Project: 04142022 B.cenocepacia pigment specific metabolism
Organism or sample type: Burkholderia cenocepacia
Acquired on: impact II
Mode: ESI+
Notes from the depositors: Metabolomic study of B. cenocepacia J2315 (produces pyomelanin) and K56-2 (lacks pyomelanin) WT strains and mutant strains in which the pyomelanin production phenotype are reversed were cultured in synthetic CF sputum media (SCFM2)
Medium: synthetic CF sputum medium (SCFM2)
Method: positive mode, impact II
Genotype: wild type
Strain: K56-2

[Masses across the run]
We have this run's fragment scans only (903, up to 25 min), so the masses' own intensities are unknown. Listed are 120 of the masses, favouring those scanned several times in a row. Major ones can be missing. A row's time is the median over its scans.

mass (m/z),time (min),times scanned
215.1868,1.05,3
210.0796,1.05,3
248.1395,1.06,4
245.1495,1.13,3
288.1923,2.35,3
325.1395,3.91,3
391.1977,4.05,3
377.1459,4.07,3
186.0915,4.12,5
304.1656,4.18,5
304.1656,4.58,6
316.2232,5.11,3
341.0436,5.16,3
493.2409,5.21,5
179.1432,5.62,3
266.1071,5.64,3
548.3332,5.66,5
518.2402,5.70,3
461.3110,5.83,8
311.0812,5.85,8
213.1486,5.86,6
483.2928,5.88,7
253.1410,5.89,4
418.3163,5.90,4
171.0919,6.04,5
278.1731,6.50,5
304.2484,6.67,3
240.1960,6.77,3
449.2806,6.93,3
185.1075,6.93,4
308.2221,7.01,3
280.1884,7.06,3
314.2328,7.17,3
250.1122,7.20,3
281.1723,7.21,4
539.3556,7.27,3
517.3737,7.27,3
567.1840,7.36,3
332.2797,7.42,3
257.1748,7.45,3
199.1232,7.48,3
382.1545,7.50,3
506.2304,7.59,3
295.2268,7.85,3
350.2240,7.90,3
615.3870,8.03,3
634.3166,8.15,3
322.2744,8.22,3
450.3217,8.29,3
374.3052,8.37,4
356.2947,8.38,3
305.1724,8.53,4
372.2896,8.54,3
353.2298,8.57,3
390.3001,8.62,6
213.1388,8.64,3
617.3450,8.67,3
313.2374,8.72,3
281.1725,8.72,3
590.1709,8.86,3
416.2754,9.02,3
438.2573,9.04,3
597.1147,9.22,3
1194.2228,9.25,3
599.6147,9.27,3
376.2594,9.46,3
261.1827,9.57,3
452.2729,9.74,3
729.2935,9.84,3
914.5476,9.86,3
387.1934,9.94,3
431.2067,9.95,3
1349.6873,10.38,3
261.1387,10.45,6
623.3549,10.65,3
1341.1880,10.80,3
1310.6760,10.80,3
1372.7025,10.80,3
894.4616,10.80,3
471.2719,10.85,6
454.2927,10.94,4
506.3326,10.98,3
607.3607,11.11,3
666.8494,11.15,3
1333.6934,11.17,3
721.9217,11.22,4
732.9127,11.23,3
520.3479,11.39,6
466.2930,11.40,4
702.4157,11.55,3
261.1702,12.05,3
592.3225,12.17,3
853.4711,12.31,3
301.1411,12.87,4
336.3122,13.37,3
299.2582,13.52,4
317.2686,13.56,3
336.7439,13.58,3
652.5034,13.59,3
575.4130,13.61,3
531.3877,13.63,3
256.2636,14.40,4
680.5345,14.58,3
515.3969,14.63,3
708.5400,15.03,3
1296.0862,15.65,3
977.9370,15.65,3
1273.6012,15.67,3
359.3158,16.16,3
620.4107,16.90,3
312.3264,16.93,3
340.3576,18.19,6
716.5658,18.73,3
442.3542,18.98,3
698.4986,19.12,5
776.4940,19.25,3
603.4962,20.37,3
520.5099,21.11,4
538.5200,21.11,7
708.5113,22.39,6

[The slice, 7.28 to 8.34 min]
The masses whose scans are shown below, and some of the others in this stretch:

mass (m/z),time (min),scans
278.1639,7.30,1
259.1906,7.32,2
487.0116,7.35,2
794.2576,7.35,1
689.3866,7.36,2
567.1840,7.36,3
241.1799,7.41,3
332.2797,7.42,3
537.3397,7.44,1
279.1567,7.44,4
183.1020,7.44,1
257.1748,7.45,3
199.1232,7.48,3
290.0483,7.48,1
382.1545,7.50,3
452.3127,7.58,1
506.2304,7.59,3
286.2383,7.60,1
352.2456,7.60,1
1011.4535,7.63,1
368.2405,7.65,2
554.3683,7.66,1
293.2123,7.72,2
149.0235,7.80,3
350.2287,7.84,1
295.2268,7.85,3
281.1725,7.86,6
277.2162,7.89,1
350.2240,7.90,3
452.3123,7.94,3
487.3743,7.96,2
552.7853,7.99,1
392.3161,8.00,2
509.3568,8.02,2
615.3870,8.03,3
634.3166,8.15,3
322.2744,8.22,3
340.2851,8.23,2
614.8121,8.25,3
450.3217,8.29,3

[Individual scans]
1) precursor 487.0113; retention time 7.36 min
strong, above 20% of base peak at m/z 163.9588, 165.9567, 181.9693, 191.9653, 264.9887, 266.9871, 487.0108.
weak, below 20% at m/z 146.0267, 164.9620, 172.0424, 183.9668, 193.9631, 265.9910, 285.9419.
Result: Likely inorganic or metal-containing ion.

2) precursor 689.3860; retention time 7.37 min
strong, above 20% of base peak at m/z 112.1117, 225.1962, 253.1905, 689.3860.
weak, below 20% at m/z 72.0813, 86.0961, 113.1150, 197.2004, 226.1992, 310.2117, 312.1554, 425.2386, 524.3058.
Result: Ion C34H53N6O9+, likely [M+H]+ of C34H52N6O9; structure open.
Annotated peaks:
  72.0813 = C4H10N+
  112.1117 = C7H14N+
  197.2004 = C12H25N2+
  225.1962 = C13H25N2O+
  253.1905 = C14H25N2O2+
  312.1554 = C14H22N3O5+
  425.2386 = C20H33N4O6+
  689.3860 = C34H53N6O9+ precursor

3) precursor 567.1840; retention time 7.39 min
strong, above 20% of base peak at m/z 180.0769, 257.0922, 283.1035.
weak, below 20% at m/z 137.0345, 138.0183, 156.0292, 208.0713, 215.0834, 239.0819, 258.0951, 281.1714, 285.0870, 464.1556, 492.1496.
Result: Ion formula probably C26H27N6O9+.
Annotated peaks:
  137.0345 = C6H5N2O2+
  138.0183 = C6H4NO3+
  156.0292 = C6H6NO4+
  180.0769 = C8H10N3O2+
  208.0713 = C9H10N3O3+
  239.0819 = C14H11N2O2+
  257.0922 = C14H13N2O3+
  285.0870 = C15H13N2O4+
  464.1556 = C23H22N5O6+ (C3H5NO3 lost)

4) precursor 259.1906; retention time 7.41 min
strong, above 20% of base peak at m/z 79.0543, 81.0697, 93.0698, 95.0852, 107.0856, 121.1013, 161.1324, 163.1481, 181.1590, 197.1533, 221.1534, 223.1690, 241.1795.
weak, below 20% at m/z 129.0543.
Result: Ion C14H27O4+, likely [M+H]+ of C14H26O4; structure open.
Annotated peaks:
  79.0543 = C6H7+
  81.0697 = C6H9+ (C8H18O4 lost)
  93.0698 = C7H9+
  95.0852 = C7H11+ (C7H16O4 lost)
  107.0856 = C8H11+
  121.1013 = C9H13+
  129.0543 = C6H9O3+ (C8H18O lost)
  161.1324 = C12H17+
  163.1481 = C12H19+
  181.1590 = C12H21O+ (C2H6O3 lost)
  197.1533 = C12H21O2+ (C2H6O2 lost)
  223.1690 = C14H23O2+ (2 H2O lost)
  241.1795 = C14H25O3+ (H2O lost)

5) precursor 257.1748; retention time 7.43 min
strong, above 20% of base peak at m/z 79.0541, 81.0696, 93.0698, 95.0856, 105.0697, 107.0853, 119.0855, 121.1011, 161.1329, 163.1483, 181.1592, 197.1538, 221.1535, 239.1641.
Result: Ion C14H25O4+, likely [M+H]+ of C14H24O4; structure open.
Annotated peaks:
  79.0541 = C6H7+ (C8H18O4 lost)
  81.0696 = C6H9+ (C8H16O4 lost)
  93.0698 = C7H9+ (C7H16O4 lost)
  95.0856 = C7H11+ (C7H14O4 lost)
  105.0697 = C8H9+
  107.0853 = C8H11+ (C6H14O4 lost)
  119.0855 = C9H11+
  121.1011 = C9H13+ (C5H12O4 lost)
  161.1329 = C12H17+
  163.1483 = C12H19+ (C2H6O4 lost)
  181.1592 = C12H21O+ (C2H4O3 lost)
  197.1538 = C12H21O2+ (C2H4O2 lost)
  221.1535 = C14H21O2+ (2 H2O lost)
  239.1641 = C14H23O3+ (H2O lost)

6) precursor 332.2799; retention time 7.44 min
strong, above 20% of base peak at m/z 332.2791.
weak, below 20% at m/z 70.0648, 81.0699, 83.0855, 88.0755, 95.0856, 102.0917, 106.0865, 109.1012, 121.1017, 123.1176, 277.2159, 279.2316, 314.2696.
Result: The ion is C18H38NO4+.
Annotated peaks:
  70.0648 = C4H8N+
  81.0699 = C6H9+
  83.0855 = C6H11+
  88.0755 = C4H10NO+
  95.0856 = C7H11+
  102.0917 = C5H12NO+
  106.0865 = C4H12NO2+
  109.1012 = C8H13+
  121.1017 = C9H13+
  123.1176 = C9H15+
  279.2316 = C18H31O2+ (2 H2O + NH3 lost)
  314.2696 = C18H36NO3+ (H2O lost)
  332.2791 = C18H38NO4+ precursor

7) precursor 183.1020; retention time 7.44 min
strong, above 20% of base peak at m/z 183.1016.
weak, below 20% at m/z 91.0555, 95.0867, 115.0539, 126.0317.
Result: Ion C10H15O3+, likely [M+H]+ of C10H14O3; structure open.
Annotated peaks:
  115.0539 = C9H7+
  126.0317 = C6H6O3+•
  183.1016 = C10H15O3+ precursor

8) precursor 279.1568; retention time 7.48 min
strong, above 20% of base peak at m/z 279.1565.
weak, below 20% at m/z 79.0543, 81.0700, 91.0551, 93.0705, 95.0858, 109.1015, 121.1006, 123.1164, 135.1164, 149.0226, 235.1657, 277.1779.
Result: Ion C14H24NaO4+, likely [M+Na]+ of C14H24O4; structure open.
Annotated peaks:
  79.0543 = C6H7+
  81.0700 = C6H9+ (C8H15NaO4 lost)
  91.0551 = C7H7+
  93.0705 = C7H9+ (C7H15NaO4 lost)
  95.0858 = C7H11+ (C7H13NaO4 lost)
  109.1015 = C8H13+ (C6H11NaO4 lost)
  121.1006 = C9H13+ (C5H11NaO4 lost)
  123.1164 = C9H15+ (C5H9NaO4 lost)
  135.1164 = C10H15+ (C4H9NaO4 lost)
  279.1565 = C14H24NaO4+ precursor

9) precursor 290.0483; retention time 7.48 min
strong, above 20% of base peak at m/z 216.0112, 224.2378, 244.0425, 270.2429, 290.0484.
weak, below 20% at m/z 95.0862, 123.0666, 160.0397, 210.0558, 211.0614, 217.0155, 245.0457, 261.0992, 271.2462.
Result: The ion is C14H12NO4S+. A better scan would help confirm this.

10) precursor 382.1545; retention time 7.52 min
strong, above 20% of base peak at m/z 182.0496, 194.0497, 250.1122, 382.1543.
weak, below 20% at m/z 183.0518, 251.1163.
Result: Likely CSc1nc(NCC=C(C)C)c2ncn(C3OC(CO)C(O)C3O)c2n1 (C16H23N5O4S, [M+H]+). Likely class: Purine nucleosides.
Annotated peaks:
  182.0496 = C6H8N5S+
  194.0497 = C7H8N5S+ (C9H16O4 lost)
  250.1122 = C11H16N5S+ (piece *n1cnc2c(NCC=C(C)C)nc(SC)nc21)
  382.1543 = C16H24N5O4S+ precursor
Structure candidates for C16H23N5O4S [M+H]+, most likely first:
  CSc1nc(NCC=C(C)C)c2ncn(C3OC(CO)C(O)C3O)c2n1 74%
  other 26%

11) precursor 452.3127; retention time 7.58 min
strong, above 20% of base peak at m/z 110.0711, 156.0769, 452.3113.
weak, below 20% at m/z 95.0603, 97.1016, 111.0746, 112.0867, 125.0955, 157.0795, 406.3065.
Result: Ion C24H42N3O5+, likely [M+H]+ of C24H41N3O5; structure open. Likely class: Carboxylic acids and derivatives.
Annotated peaks:
  95.0603 = C5H7N2+
  97.1016 = C7H13+
  110.0711 = C5H8N3+
  112.0867 = C5H10N3+
  125.0955 = C8H13O+
  156.0769 = C6H10N3O2+
  406.3065 = C23H40N3O3+ (CH2O2 lost)
  452.3113 = C24H42N3O5+ precursor
Structure candidates for C24H41N3O5 [M+H]+, most likely first:
  O=C(O)CCCCCCCCCCCCCCCCC(=O)NC(Cc1cnc[nH]1)C(=O)O (in silico) 12%
  O=C(CCCCCCCC1OC1CCCCCCCCO)NC(Cc1cnc[nH]1)C(=O)O (in silico) 4%
  other 84%

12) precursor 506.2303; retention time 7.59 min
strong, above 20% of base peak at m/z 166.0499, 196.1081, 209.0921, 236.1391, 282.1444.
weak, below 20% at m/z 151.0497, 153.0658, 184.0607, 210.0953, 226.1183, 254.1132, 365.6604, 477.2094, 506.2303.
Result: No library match. No formula scored well. Fragments with one fitting formula: 153.0658 C7H9N2O2+.

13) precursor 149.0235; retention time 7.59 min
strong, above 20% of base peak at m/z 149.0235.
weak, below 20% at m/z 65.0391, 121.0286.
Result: The ion is C8H5O3+.
Annotated peaks:
  65.0391 = C5H5+ (C3O3 lost)
  121.0286 = C7H5O2+ (CO lost)
  149.0235 = C8H5O3+ precursor

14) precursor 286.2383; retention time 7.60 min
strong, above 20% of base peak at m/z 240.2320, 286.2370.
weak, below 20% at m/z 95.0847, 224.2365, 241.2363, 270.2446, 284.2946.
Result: Ion C16H32NO3+, likely [M+H]+ of C16H31NO3; structure open.
Annotated peaks:
  95.0847 = C7H11+ (C9H21NO3 lost)
  224.2365 = C15H30N+ (CH2O3 lost)
  240.2320 = C15H30NO+ (CH2O2 lost)
  286.2370 = C16H32NO3+ precursor

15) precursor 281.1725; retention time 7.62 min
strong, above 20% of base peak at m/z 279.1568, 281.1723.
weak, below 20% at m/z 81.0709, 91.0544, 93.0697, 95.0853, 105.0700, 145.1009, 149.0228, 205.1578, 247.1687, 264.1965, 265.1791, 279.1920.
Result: Ion C14H26NaO4+, likely [M+Na]+ of C14H26O4; structure open.

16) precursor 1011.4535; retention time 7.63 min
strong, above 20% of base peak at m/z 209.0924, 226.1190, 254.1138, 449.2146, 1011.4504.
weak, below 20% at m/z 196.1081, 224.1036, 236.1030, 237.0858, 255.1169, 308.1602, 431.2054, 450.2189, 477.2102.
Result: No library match. No formula scored well.

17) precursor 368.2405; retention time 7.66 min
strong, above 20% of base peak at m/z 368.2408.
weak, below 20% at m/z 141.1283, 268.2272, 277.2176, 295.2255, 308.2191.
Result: Ion formula probably C18H35NNaO5+.
Annotated peaks:
  141.1283 = C9H17O+
  268.2272 = C16H30NO2+ (C2H5NaO3 lost)
  295.2255 = C16H32NaO3+ (C2H3NO2 lost)
  308.2191 = C16H31NNaO3+ (C2H4O2 lost)
  368.2408 = C18H35NNaO5+ precursor

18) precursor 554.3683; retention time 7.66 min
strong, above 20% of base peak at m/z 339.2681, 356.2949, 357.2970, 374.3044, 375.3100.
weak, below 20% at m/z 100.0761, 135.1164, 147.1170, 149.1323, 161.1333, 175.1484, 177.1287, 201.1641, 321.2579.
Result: Ion C30H52NO8+, likely [M+H]+ of C30H51NO8; structure open.

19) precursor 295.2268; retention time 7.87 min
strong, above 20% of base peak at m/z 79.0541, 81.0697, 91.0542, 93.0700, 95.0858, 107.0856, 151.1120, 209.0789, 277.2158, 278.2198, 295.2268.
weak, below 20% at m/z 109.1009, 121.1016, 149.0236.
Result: The ion is C18H31O3+.
Annotated peaks:
  79.0541 = C6H7+
  81.0697 = C6H9+
  91.0542 = C7H7+
  93.0700 = C7H9+
  95.0858 = C7H11+
  107.0856 = C8H11+ (C10H20O3 lost)
  109.1009 = C8H13+ (C10H18O3 lost)
  121.1016 = C9H13+ (C9H18O3 lost)
  151.1120 = C10H15O+ (C8H16O2 lost)
  277.2158 = C18H29O2+ (H2O lost)
  295.2268 = C18H31O3+ precursor

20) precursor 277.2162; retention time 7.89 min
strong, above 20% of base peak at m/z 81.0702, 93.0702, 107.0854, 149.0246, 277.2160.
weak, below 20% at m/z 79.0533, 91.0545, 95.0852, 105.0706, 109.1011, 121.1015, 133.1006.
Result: The ion is C18H29O2+.
Annotated peaks:
  81.0702 = C6H9+ (C12H20O2 lost)
  91.0545 = C7H7+ (C11H22O2 lost)
  93.0702 = C7H9+ (C11H20O2 lost)
  95.0852 = C7H11+ (C11H18O2 lost)
  105.0706 = C8H9+ (C10H20O2 lost)
  107.0854 = C8H11+ (C10H18O2 lost)
  109.1011 = C8H13+ (C10H16O2 lost)
  121.1015 = C9H13+ (C9H16O2 lost)
  133.1006 = C10H13+ (C8H16O2 lost)
  277.2160 = C18H29O2+ precursor

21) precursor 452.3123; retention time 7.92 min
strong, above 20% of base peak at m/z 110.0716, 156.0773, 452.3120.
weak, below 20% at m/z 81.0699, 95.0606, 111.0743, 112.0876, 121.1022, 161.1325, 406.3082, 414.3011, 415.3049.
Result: Ion C24H42N3O5+, likely [M+H]+ of C24H41N3O5; structure open. Likely class: Carboxylic acids and derivatives.
Annotated peaks:
  81.0699 = C6H9+
  95.0606 = C5H7N2+
  110.0716 = C5H8N3+
  112.0876 = C5H10N3+
  121.1022 = C9H13+
  156.0773 = C6H10N3O2+
  161.1325 = C12H17+
  406.3082 = C23H40N3O3+ (CH2O2 lost)
  452.3120 = C24H42N3O5+ precursor
Structure candidates for C24H41N3O5 [M+H]+, most likely first:
  O=C(O)CCCCCCCCCCCCCCCCC(=O)NC(Cc1cnc[nH]1)C(=O)O (in silico) 12%
  O=C(CCCCCCCC1OC1CCCCCCCCO)NC(Cc1cnc[nH]1)C(=O)O (in silico) 4%
  other 84%

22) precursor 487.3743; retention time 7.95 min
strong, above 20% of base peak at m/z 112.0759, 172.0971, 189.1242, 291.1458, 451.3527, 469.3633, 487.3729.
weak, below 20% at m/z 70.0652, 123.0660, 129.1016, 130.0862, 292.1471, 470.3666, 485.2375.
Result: Ion C26H51N2O6+, likely [M+H]+ of C26H50N2O6; structure open.
Annotated peaks:
  70.0652 = C4H8N+
  112.0759 = C6H10NO+
  123.0660 = C4H11O4+
  129.1016 = C6H13N2O+
  130.0862 = C6H12NO2+
  172.0971 = C8H14NO3+
  189.1242 = C8H17N2O3+
  451.3527 = C26H47N2O4+ (2 H2O lost)
  469.3633 = C26H49N2O5+ (H2O lost)
  487.3729 = C26H51N2O6+ precursor

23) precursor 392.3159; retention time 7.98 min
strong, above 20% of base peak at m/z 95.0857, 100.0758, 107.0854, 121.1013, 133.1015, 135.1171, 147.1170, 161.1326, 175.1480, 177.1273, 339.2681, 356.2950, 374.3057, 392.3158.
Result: The ion is C24H42NO3+. Likely class: Steroids and steroid derivatives.
Annotated peaks:
  95.0857 = C7H11+
  100.0758 = C5H10NO+
  107.0854 = C8H11+
  121.1013 = C9H13+
  133.1015 = C10H13+
  135.1171 = C10H15+
  147.1170 = C11H15+
  161.1326 = C12H17+
  175.1480 = C13H19+
  177.1273 = C12H17O+
  339.2681 = C24H35O+ (2 H2O + NH3 lost)
  356.2950 = C24H38NO+ (2 H2O lost)
  374.3057 = C24H40NO2+ (H2O lost)
  392.3158 = C24H42NO3+ precursor

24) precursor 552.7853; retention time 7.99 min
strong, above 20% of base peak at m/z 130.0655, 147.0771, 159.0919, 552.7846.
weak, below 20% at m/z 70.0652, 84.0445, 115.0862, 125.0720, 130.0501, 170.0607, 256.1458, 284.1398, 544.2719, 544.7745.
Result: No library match. No formula scored well. Fragments with one fitting formula: 159.0919 C10H11N2+, 147.0771 C5H11N2O3+, 130.0655 C9H8N+, 130.0501 C5H8NO3+, 115.0862 C5H11N2O+, 84.0445 C4H6NO+, 70.0652 C4H8N+. Possible markers: 159.0919 (tryptophan immonium), 130.0655 (indole methylene), 84.0445 (glutamate or glutamine fragment).

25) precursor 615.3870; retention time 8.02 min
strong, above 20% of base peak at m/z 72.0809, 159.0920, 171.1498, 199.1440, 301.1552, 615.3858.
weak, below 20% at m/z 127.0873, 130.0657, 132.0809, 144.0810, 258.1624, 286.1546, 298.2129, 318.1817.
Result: Ion C32H51N6O6+, likely [M+H]+ of C32H50N6O6; structure open. Likely class: Polypeptides.
Annotated peaks:
  72.0809 = C4H10N+
  127.0873 = C6H11N2O+
  130.0657 = C9H8N+
  132.0809 = C9H10N+
  144.0810 = C10H10N+
  159.0920 = C10H11N2+
  171.1498 = C9H19N2O+
  199.1440 = C10H19N2O2+
  258.1624 = C17H22O2+•
  286.1546 = C16H20N3O2+
  298.2129 = C15H28N3O3+
  301.1552 = C17H21N2O3+
  318.1817 = C17H24N3O3+
  615.3858 = C32H51N6O6+ precursor
Structure candidates for C32H50N6O6 [M+H]+, most likely first:
  CC(C)CC(NC(=O)C(Cc1c[nH]c2ccccc12)NC(=O)C(NC(=O)C(NC(=O)C(N)C(C)C)C(C)C)C(C)C)C(=O)O (in silico) 15%
  CCC(C)C(NC(=O)C(Cc1c[nH]c2ccccc12)NC(=O)C(NC(=O)C(NC(=O)C(N)C(C)C)C(C)C)C(C)C)C(=O)O (in silico) 6%
  other 79%

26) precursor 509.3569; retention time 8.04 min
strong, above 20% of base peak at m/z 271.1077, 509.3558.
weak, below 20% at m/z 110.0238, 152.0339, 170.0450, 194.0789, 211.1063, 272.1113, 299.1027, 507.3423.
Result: Comes out with scan 22, and together they fit one molecule, C26H50N2O6, as [M+H]+ there and [M+Na]+ here. That would make the ion C26H50N2NaO6+.

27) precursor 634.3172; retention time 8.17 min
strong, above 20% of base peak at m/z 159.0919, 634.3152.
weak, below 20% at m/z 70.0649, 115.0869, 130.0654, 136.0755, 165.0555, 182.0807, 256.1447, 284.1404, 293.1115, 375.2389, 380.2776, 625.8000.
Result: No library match. No formula scored well. Fragments with one fitting formula: 159.0919 C10H11N2+, 136.0755 C8H10NO+, 130.0654 C9H8N+, 115.0869 C5H11N2O+, 70.0649 C4H8N+. Possible markers: 159.0919 (tryptophan immonium), 136.0755 (tyrosine immonium), 130.0654 (indole methylene).

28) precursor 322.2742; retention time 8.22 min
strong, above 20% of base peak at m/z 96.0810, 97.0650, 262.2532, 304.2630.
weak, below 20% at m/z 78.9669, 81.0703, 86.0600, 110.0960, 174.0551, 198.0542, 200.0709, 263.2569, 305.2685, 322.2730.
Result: The ion is C20H36NO2+.
Annotated peaks:
  86.0600 = C4H8NO+
  96.0810 = C6H10N+
  97.0650 = C6H9O+
  262.2532 = C18H32N+ (C2H4O2 lost)
  304.2630 = C20H34NO+ (H2O lost)
  322.2730 = C20H36NO2+ precursor

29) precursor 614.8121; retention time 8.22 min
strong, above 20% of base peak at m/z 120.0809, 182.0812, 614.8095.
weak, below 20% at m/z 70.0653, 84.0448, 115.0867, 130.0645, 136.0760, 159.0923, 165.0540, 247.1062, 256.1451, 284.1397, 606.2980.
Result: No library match. No formula scored well. Fragments with one fitting formula: 159.0923 C10H11N2+, 136.0760 C8H10NO+, 120.0809 C8H10N+, 115.0867 C5H11N2O+, 84.0448 C4H6NO+, 70.0653 C4H8N+. Possible markers: 159.0923 (tryptophan immonium), 136.0760 (tyrosine immonium), 120.0809 (phenylalanine immonium).

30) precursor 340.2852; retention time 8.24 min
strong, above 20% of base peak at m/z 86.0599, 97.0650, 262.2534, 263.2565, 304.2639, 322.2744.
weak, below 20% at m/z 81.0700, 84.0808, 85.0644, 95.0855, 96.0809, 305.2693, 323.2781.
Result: Ion C20H38NO3+, likely [M+H]+ of C20H37NO3; structure open.
Annotated peaks:
  81.0700 = C6H9+
  84.0808 = C5H10N+
  85.0644 = C5H9O+
  86.0599 = C4H8NO+
  95.0855 = C7H11+
  96.0809 = C6H10N+
  97.0650 = C6H9O+
  262.2534 = C18H32N+ (C2H6O3 lost)
  304.2639 = C20H34NO+ (2 H2O lost)
  322.2744 = C20H36NO2+ (H2O lost)

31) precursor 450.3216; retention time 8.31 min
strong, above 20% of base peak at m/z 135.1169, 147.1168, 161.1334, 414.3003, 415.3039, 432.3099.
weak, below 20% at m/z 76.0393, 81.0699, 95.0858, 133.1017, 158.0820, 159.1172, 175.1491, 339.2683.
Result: Ion C26H44NO5+, likely [M+H]+ of C26H43NO5; structure open.
Annotated peaks:
  76.0393 = C2H6NO2+
  81.0699 = C6H9+
  95.0858 = C7H11+
  133.1017 = C10H13+
  135.1169 = C10H15+
  147.1168 = C11H15+
  158.0820 = C7H12NO3+
  159.1172 = C12H15+
  161.1334 = C12H17+
  175.1491 = C13H19+
  339.2683 = C24H35O+
  414.3003 = C26H40NO3+ (2 H2O lost)
  432.3099 = C26H42NO4+ (H2O lost)
Structure candidates for C26H43NO5 [M+H]+, most likely first:
  Glycohyodeoxycholic acid, CC(CCC(=O)NCC(=O)O)C1CCC2C3CC(O)C4CC(O)CCC4(C)C3CCC12C 9%
  glycodeoxycholic acid, CC(CCC(=O)NCC(=O)O)C1CCC2C3CCC4CC(O)CCC4(C)C3CC(O)C12C 4%
  Glycoursodeoxycholic acid, CC(CCC(=O)NCC(=O)O)C1CCC2C3C(O)CC4CC(O)CCC4(C)C3CCC12C 4%
  other 83%

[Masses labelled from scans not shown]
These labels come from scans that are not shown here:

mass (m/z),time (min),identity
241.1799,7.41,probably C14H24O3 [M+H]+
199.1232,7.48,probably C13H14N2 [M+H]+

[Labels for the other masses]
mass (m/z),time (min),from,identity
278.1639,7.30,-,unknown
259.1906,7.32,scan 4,probably C14H26O4 [M+H]+
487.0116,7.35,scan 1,probably an inorganic or metal-containing ion
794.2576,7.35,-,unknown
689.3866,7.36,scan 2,probably C34H52N6O9 [M+H]+
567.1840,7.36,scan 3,tentatively C26H27N6O9+
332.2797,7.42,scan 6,C18H38NO4+
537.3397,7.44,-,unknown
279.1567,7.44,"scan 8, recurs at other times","probably C14H24O4 [M+Na]+ (perhaps background, or a peak's tail)"
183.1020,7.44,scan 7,probably C10H14O3 [M+H]+
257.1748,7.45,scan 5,probably C14H24O4 [M+H]+
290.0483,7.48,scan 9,probably C14H12NO4S+
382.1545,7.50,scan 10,"likely CSc1nc(NCC=C(C)C)c2ncn(C3OC(CO)C(O)C3O)c2n1, C16H23N5O4S [M+H]+"
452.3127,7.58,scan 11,probably C24H41N3O5 [M+H]+
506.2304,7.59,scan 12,unknown
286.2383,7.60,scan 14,probably C16H31NO3 [M+H]+
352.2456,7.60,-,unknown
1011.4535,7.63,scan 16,unknown
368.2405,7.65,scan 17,tentatively C18H35NNaO5+
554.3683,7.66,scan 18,probably C30H51NO8 [M+H]+
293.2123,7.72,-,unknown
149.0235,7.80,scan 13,C8H5O3+
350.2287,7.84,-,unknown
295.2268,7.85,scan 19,C18H31O3+
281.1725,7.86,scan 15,probably C14H26O4 [M+Na]+
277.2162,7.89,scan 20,C18H29O2+
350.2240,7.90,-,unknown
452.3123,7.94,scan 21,probably C24H41N3O5 [M+H]+
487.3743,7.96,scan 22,probably C26H50N2O6 [M+H]+
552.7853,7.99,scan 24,unknown
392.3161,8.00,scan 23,C24H42NO3+
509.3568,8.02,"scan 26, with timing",probably [M+Na]+ of the molecule that gives 487.3743 (C26H50N2O6)
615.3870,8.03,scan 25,probably C32H50N6O6 [M+H]+
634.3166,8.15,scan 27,unknown
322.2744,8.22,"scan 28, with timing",probably [M+H-H2O]+ of the molecule that gives 340.2851 (C20H37NO3)
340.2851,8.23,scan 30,probably C20H37NO3 [M+H]+
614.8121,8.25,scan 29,unknown
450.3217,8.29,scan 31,probably C26H43NO5 [M+H]+

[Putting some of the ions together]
- At 7.96 min, 2 masses probably come from one molecule, C26H50N2O6: 487.3743 [M+H]+ and 509.3568 [M+Na]+.
- At 8.23 min, 2 masses probably come from one molecule, C20H37NO3: 340.2851 [M+H]+ and 322.2744 [M+H-H2O]+.